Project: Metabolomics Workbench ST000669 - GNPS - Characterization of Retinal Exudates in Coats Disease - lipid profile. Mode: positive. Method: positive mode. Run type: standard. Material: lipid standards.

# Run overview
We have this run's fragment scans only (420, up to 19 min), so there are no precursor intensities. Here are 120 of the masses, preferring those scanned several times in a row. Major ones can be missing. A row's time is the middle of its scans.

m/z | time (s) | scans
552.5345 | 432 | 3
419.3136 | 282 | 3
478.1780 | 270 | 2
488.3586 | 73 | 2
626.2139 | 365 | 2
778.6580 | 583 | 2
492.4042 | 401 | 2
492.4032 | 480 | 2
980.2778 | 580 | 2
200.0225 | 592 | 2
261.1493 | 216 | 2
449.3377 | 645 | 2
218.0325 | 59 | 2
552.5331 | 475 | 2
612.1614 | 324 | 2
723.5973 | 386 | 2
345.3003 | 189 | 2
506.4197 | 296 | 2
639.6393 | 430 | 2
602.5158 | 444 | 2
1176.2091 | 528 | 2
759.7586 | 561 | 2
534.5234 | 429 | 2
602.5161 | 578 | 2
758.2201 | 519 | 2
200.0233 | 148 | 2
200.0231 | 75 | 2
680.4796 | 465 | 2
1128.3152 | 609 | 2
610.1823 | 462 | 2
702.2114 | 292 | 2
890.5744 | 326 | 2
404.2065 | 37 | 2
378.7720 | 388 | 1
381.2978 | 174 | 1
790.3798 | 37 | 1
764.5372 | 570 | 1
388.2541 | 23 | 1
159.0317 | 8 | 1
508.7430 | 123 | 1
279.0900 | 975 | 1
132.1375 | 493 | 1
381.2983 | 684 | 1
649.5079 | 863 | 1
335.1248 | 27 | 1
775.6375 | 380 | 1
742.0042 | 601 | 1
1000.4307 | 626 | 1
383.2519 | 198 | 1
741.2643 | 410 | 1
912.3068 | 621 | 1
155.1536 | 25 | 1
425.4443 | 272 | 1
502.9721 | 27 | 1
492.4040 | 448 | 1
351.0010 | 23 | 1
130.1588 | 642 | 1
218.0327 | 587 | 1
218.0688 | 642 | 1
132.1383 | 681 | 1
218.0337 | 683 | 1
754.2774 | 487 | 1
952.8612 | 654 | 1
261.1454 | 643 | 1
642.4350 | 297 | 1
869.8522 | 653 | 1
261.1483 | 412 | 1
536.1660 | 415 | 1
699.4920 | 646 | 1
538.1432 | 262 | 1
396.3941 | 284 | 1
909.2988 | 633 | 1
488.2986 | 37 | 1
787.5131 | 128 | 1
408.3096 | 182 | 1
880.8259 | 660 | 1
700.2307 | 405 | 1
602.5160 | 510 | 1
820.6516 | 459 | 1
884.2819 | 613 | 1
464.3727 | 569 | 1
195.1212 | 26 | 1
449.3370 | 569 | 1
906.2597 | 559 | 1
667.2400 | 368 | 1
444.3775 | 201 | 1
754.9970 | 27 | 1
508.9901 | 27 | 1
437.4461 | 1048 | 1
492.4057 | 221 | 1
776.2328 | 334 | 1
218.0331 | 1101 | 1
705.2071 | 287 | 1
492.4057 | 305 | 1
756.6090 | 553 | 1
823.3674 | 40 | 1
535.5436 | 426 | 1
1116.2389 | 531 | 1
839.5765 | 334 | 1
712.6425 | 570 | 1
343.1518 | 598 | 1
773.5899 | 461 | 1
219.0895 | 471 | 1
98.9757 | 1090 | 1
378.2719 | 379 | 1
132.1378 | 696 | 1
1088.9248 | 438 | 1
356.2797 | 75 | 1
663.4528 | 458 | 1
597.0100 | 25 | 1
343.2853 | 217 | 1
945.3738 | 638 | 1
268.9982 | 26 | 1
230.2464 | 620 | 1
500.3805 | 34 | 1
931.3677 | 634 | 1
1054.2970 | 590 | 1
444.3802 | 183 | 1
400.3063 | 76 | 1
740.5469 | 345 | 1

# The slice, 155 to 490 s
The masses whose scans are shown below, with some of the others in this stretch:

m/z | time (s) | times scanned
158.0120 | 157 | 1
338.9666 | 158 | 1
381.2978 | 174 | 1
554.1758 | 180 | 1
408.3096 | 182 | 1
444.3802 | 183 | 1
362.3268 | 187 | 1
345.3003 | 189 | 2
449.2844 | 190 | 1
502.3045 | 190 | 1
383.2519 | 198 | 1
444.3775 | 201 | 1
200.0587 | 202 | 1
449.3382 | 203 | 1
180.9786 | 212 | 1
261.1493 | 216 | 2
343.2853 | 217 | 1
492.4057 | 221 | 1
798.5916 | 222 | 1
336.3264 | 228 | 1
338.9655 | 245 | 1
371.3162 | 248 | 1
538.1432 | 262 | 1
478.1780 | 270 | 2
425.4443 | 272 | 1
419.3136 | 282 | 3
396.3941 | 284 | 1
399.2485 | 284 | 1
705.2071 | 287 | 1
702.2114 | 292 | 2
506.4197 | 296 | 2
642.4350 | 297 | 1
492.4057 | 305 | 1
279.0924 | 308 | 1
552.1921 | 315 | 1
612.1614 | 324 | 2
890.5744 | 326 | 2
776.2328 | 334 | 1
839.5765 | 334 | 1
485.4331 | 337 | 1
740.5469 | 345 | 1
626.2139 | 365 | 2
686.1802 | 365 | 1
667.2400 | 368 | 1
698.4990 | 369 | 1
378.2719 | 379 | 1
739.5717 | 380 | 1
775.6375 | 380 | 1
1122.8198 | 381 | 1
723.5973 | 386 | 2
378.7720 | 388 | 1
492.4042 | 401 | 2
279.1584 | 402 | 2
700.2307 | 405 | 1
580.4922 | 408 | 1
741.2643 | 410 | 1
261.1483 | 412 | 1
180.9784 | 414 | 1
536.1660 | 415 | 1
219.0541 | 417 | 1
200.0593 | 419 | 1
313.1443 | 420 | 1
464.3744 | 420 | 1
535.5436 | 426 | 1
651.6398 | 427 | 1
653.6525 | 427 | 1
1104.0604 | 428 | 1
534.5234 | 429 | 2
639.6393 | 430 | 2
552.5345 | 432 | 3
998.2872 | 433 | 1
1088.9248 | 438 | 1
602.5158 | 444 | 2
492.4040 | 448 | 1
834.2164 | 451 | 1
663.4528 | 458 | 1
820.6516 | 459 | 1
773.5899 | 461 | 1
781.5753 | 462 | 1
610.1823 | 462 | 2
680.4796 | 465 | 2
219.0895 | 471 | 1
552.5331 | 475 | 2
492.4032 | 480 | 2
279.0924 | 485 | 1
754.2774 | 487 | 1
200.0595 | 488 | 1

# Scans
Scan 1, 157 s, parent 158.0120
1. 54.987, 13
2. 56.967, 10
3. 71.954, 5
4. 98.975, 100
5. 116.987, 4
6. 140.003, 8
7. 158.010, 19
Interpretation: Likely inorganic or metal-containing ion. Confidence 0.80.

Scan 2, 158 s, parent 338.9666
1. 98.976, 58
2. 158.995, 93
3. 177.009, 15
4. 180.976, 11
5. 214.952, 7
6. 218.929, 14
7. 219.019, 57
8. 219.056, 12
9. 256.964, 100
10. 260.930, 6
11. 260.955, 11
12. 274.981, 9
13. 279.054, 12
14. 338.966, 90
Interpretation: Likely inorganic or metal-containing ion. A better scan would help confirm this. Confidence 0.74.

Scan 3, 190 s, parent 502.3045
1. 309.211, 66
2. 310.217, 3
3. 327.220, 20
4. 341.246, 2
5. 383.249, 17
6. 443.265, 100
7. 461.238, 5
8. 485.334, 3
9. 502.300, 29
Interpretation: Candidate ion formulas, none certain: C22H50NO7P2+ 0.10.

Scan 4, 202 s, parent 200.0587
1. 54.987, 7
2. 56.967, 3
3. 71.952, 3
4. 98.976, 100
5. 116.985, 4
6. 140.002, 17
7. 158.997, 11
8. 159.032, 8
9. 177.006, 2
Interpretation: Probably not a sample metabolite as such: calcium adduct ion, CaC7H14NO3+. Confidence 0.58.

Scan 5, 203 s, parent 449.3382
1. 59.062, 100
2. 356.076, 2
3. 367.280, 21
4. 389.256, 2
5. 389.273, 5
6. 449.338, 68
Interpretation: Composition C26H45N2O4+; not identified further. Another ion of the same compound would help confirm this. Much of the strong signal is not assigned to this ion.

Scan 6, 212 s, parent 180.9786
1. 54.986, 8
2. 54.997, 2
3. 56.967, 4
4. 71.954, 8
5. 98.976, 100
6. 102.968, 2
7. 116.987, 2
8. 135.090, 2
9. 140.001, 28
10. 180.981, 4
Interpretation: Likely inorganic or metal-containing ion. Confidence 0.80.

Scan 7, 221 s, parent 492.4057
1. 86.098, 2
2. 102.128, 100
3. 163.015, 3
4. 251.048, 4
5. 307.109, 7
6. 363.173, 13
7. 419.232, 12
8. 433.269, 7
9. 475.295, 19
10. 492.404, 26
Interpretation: Fragments with one fitting formula: 102.128 C6H16N+. Candidate ion formulas, none certain: C30H54NO4+ 0.16.

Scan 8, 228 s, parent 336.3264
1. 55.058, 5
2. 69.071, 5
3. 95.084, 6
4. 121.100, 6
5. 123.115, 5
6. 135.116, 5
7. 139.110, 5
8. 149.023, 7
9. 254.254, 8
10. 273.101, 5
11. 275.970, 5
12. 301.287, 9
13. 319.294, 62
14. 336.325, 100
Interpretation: Ion formula probably C22H42NO+.

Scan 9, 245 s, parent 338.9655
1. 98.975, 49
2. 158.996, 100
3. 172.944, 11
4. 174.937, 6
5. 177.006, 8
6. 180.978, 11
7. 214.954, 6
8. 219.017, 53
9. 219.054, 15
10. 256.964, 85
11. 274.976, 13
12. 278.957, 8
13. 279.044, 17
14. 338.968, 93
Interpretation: Likely inorganic or metal-containing ion. Confidence 0.80.

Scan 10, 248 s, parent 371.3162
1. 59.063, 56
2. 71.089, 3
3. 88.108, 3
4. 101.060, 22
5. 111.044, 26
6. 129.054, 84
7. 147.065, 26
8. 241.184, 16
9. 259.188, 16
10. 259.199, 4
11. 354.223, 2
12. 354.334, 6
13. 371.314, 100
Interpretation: [M+H]+ of C22H42O4; best candidate, uncertain: Di(2-ethylhexyl) adipate, CCCCC(CC)COC(=O)CCCCC(=O)OCC(CC)CCCC. Confidence 0.59. Likely class: Fatty Acyls. A better scan would help confirm this.
Peak formulas, by exact mass: 371.314 precursor; 259.188 C14H27O4+; 147.065 C6H11O4+; 129.054 C6H9O3+; 111.044 C6H7O2+; 101.060 C5H9O2+
Structure candidates for C22H42O4 [M+H]+, most likely first: Di(2-ethylhexyl) adipate, CCCCC(CC)COC(=O)CCCCC(=O)OCC(CC)CCCC (0.59); bis(2,2,4-trimethylpentyl) hexanedioate, CC(C)CC(C)(C)COC(=O)CCCCC(=O)OCC(C)(C)CC(C)C (0.04); Dioctyl adipate, CCCCCCCCOC(=O)CCCCC(=O)OCCCCCCCC (0.03); other (0.34)

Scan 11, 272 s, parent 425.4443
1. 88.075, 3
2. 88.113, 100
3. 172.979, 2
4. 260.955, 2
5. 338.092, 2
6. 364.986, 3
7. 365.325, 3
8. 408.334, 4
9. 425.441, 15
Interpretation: Fragments with one fitting formula: 88.113 C5H14N+. Candidate ion formulas, none certain: C27H57N2O+ 0.22.

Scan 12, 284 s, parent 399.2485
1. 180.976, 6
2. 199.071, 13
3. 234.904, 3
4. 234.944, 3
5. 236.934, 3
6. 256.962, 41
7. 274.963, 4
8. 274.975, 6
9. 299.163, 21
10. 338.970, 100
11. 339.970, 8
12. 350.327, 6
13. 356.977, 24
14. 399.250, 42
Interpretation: Ion formula probably C18H40O7P+. Much of the strong signal is not assigned to this ion.

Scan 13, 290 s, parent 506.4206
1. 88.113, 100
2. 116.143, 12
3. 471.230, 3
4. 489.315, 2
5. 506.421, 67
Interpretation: Candidate ion formulas, none certain: C31H56NO4+ 0.75. Top candidate: [M+H]+ of C31H55NO4. Assuming C31H56NO4+: assigned ions: 116.143 C7H18N+, 88.113 C5H14N+.

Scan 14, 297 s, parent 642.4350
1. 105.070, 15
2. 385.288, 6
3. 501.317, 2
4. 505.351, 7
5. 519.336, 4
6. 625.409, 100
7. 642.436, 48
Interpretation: Ion formula probably C38H60NO7+. Confidence 0.51.
Peak formulas, by exact mass: 642.436 precursor; 625.409 C38H57O7+ (loss of NH3); 505.351 C30H49O6+; 105.070 C8H9+
Structure candidates for C38H56O7 [M+NH4]+, most likely first: CCCCCCCCCCCCCCCC(=O)OCC(O)C1OC(c2ccc(C)cc2)OC2COC(c3ccc(C)cc3)OC21 (in silico) (0.10); other (0.90)

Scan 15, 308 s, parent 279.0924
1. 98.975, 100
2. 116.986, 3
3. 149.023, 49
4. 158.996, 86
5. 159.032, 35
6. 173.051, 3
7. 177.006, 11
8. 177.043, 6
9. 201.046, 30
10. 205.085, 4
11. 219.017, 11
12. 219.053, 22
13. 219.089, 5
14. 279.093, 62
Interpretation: Likely metal adduct ion. Confidence 0.56.

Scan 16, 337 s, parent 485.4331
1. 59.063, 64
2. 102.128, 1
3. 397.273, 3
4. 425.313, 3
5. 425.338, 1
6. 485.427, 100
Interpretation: Ion formula probably C28H57N2O4+. Another ion of the same compound would help confirm this.

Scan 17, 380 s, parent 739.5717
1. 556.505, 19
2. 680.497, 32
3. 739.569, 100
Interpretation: Likely formula C40H81N2O6P ([M+Na]+, ion C40H81N2NaO6P+). Confidence 0.89. Likely class: Sphingolipids.
Peak formulas, by exact mass: 739.569 precursor; 680.497 C37H72NNaO6P+ (loss of C3H9N)

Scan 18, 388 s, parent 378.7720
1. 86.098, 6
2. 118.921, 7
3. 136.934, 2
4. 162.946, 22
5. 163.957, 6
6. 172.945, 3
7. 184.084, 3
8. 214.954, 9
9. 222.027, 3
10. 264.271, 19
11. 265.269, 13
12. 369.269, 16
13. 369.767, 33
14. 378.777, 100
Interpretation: Likely inorganic or metal-containing ion. Confidence 0.80.

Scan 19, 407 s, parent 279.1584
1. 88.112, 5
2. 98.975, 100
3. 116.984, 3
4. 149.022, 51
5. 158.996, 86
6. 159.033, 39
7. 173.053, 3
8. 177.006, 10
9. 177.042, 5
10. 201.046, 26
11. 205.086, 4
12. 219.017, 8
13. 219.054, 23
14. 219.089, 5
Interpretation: Probably not a sample metabolite as such: calcium adduct ion, CaC10H27N2O4+. Confidence 0.73.

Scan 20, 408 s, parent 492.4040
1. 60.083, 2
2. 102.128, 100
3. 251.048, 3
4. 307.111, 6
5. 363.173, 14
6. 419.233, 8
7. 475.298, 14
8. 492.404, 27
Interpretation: Fragments with one fitting formula: 102.128 C6H16N+. Candidate ion formulas, none certain: C30H54NO4+ 0.51.

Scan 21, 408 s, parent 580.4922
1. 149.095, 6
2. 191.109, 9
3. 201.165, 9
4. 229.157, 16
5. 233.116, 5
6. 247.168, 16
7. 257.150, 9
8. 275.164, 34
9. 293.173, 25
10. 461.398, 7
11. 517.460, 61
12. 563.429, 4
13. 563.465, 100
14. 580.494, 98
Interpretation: Likely formula C35H62O5 ([M+NH4]+, ion C35H66NO5+). Confidence 0.88.
Peak formulas, by exact mass: 580.494 precursor; 563.465 C35H63O5+ (loss of NH3); 517.460 C34H61O3+ (loss of CH5NO2); 461.398 C30H53O3+; 293.173 C17H25O4+; 275.164 C17H23O3+; 247.168 C16H23O2+; 233.116 C14H17O3+; 229.157 C16H21O+; 201.165 C15H21+; 149.095 C10H13O+

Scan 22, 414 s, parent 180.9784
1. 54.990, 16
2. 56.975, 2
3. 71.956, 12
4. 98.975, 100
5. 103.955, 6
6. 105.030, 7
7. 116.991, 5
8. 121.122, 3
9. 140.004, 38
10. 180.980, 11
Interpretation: Likely inorganic or metal-containing ion. Confidence 0.80.

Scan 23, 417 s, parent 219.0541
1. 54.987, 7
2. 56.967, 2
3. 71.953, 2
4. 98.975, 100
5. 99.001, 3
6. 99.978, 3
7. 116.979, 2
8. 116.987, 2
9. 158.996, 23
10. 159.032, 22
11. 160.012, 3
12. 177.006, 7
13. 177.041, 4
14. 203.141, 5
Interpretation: Likely metal adduct ion. Confidence 0.60.

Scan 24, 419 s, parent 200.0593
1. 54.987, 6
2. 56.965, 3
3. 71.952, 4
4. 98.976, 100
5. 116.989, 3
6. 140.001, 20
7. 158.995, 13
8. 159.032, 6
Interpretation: Probably not a sample metabolite as such: calcium adduct ion, CaC7H14NO3+. Confidence 0.58.

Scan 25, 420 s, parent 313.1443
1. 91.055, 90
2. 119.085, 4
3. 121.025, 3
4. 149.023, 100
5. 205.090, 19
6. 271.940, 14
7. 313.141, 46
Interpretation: Likely Benzyl butyl phthalate, CCCCOC(=O)c1ccccc1C(=O)OCc1ccccc1 or a close isomer (C19H20O4, [M+H]+). Confidence 0.81.
Peak formulas, by exact mass: 313.141 precursor; 149.023 C8H5O3+; 119.085 C9H11+; 91.055 C7H7+
Structure candidates for C19H20O4 [M+H]+, most likely first: Benzyl butyl phthalate, CCCCOC(=O)c1ccccc1C(=O)OCc1ccccc1 (0.45); other (0.55)

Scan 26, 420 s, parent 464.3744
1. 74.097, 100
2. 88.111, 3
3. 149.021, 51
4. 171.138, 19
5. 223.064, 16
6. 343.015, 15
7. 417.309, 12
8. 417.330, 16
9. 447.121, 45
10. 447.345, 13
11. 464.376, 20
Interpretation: Precursor loses NH3 to 447.345. Fragments with one fitting formula: 74.097 C4H12N+.

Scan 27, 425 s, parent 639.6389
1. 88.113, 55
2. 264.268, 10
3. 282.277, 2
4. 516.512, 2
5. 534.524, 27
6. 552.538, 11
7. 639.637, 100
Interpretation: Candidate ion formulas, none certain: C40H83N2O3+ 0.50. Top candidate: [M+H]+ of C40H82N2O3. Assuming C40H83N2O3+: fragments: 552.538 C35H70NO3+, 282.277 C18H36NO+, 264.268 C18H34N+, 88.113 C5H14N+.

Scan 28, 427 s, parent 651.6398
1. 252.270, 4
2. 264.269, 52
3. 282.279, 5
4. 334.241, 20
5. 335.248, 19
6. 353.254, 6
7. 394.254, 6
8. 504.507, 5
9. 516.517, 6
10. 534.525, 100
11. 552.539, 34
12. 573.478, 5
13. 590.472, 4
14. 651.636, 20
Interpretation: Likely the lipid Cer 41:2;O2 (C41H79NO3, [M+NH4]+). Confidence 0.89.
Peak formulas, by exact mass: 651.636 precursor; 534.525 C35H68NO2+; 282.279 C18H36NO+; 264.269 C18H34N+; 252.270 C17H34N+

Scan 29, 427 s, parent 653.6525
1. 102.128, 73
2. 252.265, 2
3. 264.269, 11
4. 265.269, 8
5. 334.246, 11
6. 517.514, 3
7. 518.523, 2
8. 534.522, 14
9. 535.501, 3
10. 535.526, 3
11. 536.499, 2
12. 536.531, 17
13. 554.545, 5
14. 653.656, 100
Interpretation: Fragments with one fitting formula: 102.128 C6H16N+. Candidate ion formulas, none certain: C41H85N2O3+ 0.20.

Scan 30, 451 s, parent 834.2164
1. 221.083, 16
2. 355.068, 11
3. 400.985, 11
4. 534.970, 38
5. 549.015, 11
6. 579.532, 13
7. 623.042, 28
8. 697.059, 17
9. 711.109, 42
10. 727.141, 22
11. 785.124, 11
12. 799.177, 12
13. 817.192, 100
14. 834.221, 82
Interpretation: Precursor loses NH3 to 817.192, H2O + NH3 to 799.177.

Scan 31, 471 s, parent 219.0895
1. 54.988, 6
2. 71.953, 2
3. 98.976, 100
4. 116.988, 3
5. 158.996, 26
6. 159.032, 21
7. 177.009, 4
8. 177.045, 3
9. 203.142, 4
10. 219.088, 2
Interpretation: Likely metal adduct ion. Confidence 0.71.

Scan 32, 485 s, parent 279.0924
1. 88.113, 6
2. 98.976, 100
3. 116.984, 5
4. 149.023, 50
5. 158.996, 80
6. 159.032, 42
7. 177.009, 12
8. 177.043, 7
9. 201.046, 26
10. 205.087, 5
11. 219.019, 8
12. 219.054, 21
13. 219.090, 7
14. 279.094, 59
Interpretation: Likely metal adduct ion. Confidence 0.56.

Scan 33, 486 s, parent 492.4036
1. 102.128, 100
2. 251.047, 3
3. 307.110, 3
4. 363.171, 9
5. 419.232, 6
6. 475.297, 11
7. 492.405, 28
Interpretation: Fragments with one fitting formula: 102.128 C6H16N+. Candidate ion formulas, none certain: C30H54NO4+ 0.47.

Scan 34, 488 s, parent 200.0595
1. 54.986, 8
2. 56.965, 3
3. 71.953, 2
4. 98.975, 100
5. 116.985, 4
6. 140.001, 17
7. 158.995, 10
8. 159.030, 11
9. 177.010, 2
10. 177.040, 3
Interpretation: Probably not a sample metabolite as such: calcium adduct ion, CaC7H14NO3+. Confidence 0.58.

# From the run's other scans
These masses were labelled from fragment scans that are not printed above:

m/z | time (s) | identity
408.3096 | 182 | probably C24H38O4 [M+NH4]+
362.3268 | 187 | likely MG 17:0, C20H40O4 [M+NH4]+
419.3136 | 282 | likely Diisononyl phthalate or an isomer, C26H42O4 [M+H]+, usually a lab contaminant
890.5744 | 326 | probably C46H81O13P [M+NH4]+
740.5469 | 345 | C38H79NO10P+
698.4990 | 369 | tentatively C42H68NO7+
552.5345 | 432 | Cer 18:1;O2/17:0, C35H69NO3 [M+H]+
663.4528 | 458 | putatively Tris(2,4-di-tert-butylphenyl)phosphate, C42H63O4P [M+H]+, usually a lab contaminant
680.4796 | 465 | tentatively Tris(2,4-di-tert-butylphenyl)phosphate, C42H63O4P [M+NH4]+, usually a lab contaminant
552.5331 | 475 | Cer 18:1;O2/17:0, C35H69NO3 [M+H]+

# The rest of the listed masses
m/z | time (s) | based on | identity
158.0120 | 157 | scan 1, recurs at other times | probably an inorganic or metal-containing ion (perhaps background, or a peak's tail)
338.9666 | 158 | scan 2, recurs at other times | probably an inorganic or metal-containing ion (perhaps background, or a peak's tail)
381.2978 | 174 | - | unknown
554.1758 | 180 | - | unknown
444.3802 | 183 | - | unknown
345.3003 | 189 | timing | probably [M+H]+ of the molecule that gives 362.3268 (likely MG 17:0)
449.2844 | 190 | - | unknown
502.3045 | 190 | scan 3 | unknown
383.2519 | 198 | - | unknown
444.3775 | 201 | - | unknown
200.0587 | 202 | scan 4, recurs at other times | probably a calcium adduct ion (perhaps background, or a peak's tail)
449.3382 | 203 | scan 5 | probably C26H45N2O4+ (the spectrum may be mixed)
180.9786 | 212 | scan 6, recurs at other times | probably an inorganic or metal-containing ion (perhaps background, or a peak's tail)
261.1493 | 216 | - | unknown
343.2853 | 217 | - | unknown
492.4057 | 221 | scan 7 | unknown
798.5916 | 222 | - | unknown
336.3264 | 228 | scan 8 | tentatively C22H42NO+
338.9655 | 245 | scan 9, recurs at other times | probably an inorganic or metal-containing ion (perhaps background, or a peak's tail)
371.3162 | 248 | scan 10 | tentatively Di(2-ethylhexyl) adipate, C22H42O4 [M+H]+, usually a lab contaminant
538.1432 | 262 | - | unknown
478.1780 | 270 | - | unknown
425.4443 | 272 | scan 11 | unknown
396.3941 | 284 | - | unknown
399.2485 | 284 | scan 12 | tentatively C18H40O7P+ (the spectrum may be mixed)
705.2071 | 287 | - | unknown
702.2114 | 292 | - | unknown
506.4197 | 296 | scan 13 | unknown
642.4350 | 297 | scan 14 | tentatively C38H60NO7+
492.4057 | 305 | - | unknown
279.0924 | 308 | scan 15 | probably a metal adduct ion
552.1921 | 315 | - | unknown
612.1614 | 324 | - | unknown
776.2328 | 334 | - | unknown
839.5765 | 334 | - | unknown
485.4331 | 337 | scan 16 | tentatively C28H57N2O4+
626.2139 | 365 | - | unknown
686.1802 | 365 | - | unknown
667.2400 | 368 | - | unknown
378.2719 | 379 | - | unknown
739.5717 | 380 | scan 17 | probably C40H81N2O6P [M+Na]+
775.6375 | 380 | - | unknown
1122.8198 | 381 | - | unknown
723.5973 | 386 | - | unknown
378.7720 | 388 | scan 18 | probably an inorganic or metal-containing ion
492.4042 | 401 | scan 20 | unknown
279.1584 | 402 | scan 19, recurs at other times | probably a calcium adduct ion (perhaps background, or a peak's tail)
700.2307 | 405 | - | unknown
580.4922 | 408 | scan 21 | probably C35H62O5 [M+NH4]+
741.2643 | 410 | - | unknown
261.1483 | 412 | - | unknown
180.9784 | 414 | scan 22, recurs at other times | probably an inorganic or metal-containing ion (perhaps background, or a peak's tail)
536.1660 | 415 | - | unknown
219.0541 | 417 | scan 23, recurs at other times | probably a metal adduct ion (perhaps background, or a peak's tail)
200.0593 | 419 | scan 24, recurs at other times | probably a calcium adduct ion (perhaps background, or a peak's tail)
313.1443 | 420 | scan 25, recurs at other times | likely Benzyl butyl phthalate or an isomer, C19H20O4 [M+H]+, usually a lab contaminant (perhaps background, or a peak's tail)
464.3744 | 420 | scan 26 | unknown
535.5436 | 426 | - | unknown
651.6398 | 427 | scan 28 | likely Cer 41:2;O2, C41H79NO3 [M+NH4]+
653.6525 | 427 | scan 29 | unknown
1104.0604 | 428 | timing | probably [2M+H]+ of the molecule that gives 552.5345 (Cer 18:1;O2/17:0)
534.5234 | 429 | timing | probably [M+H-H2O]+ of the molecule that gives 552.5345 (Cer 18:1;O2/17:0)
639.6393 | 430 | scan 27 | unknown
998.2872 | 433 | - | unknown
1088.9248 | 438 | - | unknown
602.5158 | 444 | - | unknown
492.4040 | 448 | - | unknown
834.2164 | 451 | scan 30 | unknown
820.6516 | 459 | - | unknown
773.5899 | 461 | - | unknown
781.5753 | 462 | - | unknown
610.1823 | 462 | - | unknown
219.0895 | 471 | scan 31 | probably a metal adduct ion
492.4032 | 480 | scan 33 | unknown
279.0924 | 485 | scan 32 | probably a metal adduct ion
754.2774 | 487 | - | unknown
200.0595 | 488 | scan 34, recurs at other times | probably a calcium adduct ion (perhaps background, or a peak's tail)

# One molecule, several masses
- At 187 s, 2 masses probably come from one molecule, likely MG 17:0 (C20H40O4): 362.3268 [M+NH4]+ and 345.3003 [M+H]+.
- At 432 s, 3 masses probably come from one molecule, Cer 18:1;O2/17:0 (C35H69NO3): 552.5345 [M+H]+, 534.5234 [M+H-H2O]+ and 1104.0604 [2M+H]+.